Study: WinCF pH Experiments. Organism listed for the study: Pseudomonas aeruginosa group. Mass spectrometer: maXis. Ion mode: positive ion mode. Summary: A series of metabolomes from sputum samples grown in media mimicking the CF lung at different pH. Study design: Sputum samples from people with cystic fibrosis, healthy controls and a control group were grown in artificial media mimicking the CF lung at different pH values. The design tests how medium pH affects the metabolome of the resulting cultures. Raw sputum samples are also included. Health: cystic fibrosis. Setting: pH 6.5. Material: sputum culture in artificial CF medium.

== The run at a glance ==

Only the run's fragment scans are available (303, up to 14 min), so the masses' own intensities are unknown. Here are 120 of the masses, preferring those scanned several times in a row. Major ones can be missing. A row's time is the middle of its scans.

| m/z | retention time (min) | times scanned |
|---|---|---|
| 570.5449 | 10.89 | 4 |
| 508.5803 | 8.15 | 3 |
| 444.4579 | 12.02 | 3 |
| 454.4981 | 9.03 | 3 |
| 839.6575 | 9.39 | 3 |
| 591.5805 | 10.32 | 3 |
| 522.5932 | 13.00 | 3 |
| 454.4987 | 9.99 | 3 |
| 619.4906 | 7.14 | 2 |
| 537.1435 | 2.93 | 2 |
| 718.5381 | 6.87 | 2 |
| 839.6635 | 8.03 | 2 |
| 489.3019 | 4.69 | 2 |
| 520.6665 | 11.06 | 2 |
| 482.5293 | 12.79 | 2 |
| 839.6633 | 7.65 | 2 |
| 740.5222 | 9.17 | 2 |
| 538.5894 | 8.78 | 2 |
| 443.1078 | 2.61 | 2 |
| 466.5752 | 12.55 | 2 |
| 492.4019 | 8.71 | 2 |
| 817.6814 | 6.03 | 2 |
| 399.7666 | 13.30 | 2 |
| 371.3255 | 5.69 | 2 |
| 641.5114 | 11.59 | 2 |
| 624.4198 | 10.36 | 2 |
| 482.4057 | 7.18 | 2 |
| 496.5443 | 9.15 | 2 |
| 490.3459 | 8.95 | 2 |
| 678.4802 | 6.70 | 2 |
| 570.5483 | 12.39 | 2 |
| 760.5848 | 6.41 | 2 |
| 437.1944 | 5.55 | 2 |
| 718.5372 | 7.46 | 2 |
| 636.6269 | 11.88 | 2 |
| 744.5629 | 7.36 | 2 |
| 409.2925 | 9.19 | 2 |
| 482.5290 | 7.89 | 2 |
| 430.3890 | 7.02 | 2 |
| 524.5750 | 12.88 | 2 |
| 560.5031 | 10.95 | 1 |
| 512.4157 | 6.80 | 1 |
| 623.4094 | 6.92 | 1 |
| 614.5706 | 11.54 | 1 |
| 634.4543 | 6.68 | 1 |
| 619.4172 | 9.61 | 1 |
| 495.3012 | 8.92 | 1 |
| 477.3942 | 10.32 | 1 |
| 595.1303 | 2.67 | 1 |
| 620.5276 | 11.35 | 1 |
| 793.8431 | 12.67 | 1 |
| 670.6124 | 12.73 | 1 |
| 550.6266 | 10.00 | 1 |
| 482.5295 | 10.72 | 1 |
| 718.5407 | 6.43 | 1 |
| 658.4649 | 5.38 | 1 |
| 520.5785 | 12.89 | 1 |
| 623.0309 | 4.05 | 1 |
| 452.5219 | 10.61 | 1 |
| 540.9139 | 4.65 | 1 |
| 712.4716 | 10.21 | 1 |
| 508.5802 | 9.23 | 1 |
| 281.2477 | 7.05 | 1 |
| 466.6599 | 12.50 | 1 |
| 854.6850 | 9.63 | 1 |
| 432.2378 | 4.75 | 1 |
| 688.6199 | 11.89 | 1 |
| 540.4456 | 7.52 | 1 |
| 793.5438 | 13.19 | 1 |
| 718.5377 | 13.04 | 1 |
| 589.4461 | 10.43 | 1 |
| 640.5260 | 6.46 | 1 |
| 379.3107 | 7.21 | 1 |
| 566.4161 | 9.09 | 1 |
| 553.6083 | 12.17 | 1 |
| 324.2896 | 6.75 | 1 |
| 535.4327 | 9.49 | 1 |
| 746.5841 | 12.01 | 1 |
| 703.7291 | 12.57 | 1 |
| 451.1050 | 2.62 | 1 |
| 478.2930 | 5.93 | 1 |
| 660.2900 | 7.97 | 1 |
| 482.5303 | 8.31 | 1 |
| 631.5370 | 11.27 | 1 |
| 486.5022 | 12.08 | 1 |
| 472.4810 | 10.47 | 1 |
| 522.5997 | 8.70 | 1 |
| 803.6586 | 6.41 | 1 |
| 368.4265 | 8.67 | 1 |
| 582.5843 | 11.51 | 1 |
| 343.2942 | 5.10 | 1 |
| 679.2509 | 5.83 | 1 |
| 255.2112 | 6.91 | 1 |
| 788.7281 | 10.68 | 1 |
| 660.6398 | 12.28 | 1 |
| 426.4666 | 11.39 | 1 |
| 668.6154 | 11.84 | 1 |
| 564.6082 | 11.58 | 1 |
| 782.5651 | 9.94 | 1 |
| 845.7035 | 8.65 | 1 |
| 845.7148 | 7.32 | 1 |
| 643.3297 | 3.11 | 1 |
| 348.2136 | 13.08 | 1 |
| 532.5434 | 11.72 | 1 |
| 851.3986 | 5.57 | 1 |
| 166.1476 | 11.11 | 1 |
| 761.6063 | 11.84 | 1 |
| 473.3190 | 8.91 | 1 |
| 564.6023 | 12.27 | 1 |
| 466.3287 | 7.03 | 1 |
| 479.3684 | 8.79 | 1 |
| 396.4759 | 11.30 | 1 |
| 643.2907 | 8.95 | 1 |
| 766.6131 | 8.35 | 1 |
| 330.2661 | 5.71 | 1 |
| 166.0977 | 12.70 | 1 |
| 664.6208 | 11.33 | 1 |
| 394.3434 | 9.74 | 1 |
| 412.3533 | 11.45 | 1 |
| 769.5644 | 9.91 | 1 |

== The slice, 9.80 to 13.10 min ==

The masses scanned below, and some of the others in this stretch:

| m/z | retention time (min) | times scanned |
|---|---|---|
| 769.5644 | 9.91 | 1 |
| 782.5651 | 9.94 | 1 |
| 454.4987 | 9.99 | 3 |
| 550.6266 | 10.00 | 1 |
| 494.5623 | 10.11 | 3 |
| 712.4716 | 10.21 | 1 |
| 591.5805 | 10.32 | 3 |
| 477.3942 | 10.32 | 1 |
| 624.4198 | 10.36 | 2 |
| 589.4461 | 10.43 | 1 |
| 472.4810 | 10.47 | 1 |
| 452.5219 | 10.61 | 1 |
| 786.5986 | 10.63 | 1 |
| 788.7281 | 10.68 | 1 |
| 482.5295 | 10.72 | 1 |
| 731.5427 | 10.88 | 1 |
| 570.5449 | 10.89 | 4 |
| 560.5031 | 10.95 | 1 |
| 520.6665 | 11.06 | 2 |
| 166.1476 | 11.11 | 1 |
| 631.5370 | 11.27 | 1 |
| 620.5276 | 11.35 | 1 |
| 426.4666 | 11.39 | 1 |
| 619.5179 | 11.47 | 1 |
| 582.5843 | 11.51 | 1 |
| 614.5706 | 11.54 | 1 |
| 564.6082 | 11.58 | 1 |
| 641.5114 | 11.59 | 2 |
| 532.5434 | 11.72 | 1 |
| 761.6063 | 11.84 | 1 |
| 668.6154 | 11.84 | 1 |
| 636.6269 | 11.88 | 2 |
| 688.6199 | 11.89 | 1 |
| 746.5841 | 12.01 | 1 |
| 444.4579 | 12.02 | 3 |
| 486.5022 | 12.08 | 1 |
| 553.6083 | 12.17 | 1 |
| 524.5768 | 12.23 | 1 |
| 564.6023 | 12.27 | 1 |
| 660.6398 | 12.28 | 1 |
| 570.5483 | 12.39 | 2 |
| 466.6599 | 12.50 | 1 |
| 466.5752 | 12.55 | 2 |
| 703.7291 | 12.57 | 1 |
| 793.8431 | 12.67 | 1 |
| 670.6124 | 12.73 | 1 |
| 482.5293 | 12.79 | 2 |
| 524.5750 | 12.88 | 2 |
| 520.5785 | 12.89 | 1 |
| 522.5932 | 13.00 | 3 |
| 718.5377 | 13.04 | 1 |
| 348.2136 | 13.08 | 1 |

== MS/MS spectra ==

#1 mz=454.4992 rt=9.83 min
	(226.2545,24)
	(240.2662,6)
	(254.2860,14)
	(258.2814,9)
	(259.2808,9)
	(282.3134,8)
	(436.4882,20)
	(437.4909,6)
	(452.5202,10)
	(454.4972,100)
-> The ion is C30H64NO+. A better scan would help confirm this.

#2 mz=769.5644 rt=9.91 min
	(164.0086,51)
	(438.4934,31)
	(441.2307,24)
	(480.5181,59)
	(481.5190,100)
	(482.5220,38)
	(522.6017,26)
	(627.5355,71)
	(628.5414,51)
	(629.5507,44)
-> Neutral losses: C2H8NO4P to 628.5414. No formula scored well. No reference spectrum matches.

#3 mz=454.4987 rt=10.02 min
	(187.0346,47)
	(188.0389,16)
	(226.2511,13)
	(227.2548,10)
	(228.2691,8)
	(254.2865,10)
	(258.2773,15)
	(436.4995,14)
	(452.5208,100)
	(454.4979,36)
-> The ion is C30H64NO+. A better scan would help confirm this. Much of the strong signal is not assigned to this ion.

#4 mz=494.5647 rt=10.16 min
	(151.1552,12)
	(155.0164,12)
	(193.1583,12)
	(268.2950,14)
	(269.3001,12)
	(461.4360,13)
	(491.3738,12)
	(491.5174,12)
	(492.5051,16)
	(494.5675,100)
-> Best ion formula, uncertain: C34H72N+. Much of the strong signal is not assigned to this ion.

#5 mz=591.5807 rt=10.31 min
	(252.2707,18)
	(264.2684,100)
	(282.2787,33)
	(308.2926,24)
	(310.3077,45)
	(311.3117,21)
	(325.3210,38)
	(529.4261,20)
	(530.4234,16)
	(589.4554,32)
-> Best ion formula, uncertain: C38H75N2O2+.

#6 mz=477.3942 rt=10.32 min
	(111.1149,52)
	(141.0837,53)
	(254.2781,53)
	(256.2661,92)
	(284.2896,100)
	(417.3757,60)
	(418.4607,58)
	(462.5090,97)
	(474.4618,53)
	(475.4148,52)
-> Best ion formula, uncertain: C30H53O4+. Much of the strong signal is not assigned to this ion.

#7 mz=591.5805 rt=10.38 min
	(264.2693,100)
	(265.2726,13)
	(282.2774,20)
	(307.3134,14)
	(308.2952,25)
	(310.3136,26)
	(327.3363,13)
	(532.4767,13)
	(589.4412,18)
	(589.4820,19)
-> Ranked ion formulas (unconfirmed): C38H75N2O2+ 0.33. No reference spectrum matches.

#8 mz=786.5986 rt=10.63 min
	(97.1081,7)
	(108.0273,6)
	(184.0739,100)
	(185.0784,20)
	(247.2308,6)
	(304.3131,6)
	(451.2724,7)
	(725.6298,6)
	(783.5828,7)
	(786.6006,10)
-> The ion is C44H85NO8P+. Estimated probability 0.97. Class: Glycerophospholipids.
Peaks: 184.0739 C5H15NO4P+; 786.6006 C44H85NO8P+ precursor

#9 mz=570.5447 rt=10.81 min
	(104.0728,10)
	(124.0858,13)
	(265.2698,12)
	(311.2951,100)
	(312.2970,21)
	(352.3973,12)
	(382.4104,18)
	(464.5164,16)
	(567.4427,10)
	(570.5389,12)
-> Ranked ion formulas (unconfirmed): C35H72NO4+ 0.25. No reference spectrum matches.

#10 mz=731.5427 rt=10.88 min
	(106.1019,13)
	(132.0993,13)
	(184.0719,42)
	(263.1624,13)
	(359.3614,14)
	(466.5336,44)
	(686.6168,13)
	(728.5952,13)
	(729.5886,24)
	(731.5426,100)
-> No formula scored well. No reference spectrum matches.

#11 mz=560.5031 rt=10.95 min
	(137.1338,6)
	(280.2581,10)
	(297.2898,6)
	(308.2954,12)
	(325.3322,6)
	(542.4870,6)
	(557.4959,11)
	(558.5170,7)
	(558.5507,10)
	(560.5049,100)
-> Best ion formula, uncertain: C36H66NO3+.

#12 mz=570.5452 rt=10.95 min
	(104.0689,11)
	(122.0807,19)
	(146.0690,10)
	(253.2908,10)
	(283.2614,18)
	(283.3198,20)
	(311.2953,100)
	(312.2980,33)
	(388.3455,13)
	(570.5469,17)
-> Fragments with one fitting formula: 122.0807 C4H12NO3+. No formula scored well. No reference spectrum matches.

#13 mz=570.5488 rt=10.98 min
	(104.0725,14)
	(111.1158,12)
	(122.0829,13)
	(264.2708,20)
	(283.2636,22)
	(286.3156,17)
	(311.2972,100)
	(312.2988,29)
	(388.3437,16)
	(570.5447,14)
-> Fragments with one fitting formula: 111.1158 C8H15+. No formula scored well. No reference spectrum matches.

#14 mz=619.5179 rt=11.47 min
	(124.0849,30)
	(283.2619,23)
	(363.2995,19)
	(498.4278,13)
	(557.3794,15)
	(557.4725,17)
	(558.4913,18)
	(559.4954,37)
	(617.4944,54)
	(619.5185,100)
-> Neutral losses: C2H4O2 to 559.4954. No formula scored well. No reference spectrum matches.

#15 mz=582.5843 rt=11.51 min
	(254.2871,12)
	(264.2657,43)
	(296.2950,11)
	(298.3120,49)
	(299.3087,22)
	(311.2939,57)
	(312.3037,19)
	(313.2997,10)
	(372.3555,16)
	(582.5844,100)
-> Best ion formula, uncertain: C37H76NO3+. A better scan would help confirm this.

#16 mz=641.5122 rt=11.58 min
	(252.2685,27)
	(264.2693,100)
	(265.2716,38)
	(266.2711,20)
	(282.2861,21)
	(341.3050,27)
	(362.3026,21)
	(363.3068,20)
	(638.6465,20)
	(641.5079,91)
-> The ion is C39H70NaO5+. This ion alone may not settle the call. Much of the strong signal is not assigned to this ion.

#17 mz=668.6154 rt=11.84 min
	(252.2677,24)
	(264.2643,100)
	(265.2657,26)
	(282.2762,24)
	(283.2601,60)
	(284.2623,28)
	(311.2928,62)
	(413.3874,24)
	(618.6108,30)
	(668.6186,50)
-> Best ion formula, uncertain: C41H82NO5+. A better scan would help confirm this.

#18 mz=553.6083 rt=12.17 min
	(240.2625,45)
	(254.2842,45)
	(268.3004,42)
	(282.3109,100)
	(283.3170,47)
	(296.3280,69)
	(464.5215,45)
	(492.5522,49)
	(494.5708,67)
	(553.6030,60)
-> No formula scored well. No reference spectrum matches.

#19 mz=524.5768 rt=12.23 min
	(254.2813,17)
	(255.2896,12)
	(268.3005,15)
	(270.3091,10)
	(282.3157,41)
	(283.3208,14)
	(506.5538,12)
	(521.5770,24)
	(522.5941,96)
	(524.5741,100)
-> Best ion formula, uncertain: C35H74NO+.

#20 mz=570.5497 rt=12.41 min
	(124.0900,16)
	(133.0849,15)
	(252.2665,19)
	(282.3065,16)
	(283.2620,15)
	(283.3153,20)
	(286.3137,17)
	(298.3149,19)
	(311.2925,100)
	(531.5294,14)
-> Best ion formula, uncertain: C35H72NO4+. A better scan would help confirm this.

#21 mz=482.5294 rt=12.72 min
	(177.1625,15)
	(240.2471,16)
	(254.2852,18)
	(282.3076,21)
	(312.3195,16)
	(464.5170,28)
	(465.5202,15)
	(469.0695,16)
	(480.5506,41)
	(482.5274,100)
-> The ion is C32H68NO+. A better scan would help confirm this. Much of the strong signal is not assigned to this ion.

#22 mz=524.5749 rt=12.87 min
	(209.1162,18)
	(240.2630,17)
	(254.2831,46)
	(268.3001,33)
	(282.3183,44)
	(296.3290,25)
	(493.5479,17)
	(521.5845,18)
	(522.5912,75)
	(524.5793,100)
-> Best ion formula, uncertain: C35H74NO+. A better scan would help confirm this.

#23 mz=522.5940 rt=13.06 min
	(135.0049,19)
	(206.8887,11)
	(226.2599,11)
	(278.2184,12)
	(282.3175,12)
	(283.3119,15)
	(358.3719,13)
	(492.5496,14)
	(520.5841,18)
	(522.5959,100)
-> Best ion formula, uncertain: C36H76N+. A better scan would help confirm this.

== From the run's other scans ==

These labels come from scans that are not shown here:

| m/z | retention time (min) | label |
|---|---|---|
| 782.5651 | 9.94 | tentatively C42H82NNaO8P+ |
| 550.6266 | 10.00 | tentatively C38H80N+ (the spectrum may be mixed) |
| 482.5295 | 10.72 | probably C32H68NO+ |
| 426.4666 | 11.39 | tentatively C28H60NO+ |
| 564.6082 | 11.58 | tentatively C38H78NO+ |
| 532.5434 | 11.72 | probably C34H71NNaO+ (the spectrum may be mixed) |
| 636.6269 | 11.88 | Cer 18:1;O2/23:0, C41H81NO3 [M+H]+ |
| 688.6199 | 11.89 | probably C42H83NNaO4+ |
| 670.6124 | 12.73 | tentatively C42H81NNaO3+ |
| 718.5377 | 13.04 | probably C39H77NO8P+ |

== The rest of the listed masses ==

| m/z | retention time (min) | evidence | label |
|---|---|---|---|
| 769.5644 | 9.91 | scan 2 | unassigned |
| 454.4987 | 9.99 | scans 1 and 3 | probably C30H64NO+ |
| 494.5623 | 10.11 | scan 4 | tentatively C34H72N+ (the spectrum may be mixed) |
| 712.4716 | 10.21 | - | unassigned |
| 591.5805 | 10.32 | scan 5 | tentatively C38H75N2O2+ |
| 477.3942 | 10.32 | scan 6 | tentatively C30H53O4+ (the spectrum may be mixed) |
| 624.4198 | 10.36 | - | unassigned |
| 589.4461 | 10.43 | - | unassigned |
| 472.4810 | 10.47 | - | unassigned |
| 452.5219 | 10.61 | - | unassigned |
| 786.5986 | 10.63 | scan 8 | C44H85NO8P+ |
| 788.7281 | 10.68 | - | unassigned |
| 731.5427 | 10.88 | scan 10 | unassigned |
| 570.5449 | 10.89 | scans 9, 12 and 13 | unassigned |
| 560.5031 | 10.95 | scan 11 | tentatively C36H66NO3+ |
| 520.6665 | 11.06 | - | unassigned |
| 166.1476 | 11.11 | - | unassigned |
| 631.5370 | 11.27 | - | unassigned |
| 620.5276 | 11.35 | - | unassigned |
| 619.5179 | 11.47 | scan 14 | unassigned |
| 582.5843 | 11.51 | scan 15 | tentatively C37H76NO3+ |
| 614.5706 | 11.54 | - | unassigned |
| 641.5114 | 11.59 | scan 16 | probably C39H70NaO5+ (the spectrum may be mixed) |
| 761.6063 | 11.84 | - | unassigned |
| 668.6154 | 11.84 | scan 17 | tentatively C41H82NO5+ |
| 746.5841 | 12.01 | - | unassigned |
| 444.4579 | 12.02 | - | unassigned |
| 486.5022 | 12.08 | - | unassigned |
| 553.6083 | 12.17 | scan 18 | unassigned |
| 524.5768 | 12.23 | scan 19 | tentatively C35H74NO+ |
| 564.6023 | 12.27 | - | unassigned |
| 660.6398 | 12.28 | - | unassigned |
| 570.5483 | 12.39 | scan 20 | tentatively C35H72NO4+ |
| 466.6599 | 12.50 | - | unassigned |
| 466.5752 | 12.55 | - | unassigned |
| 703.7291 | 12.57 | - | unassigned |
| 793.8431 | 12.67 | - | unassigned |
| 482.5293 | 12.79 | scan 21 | probably C32H68NO+ (the spectrum may be mixed) |
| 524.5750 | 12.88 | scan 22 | tentatively C35H74NO+ |
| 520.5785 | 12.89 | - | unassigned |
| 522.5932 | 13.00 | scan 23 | tentatively C36H76N+ |
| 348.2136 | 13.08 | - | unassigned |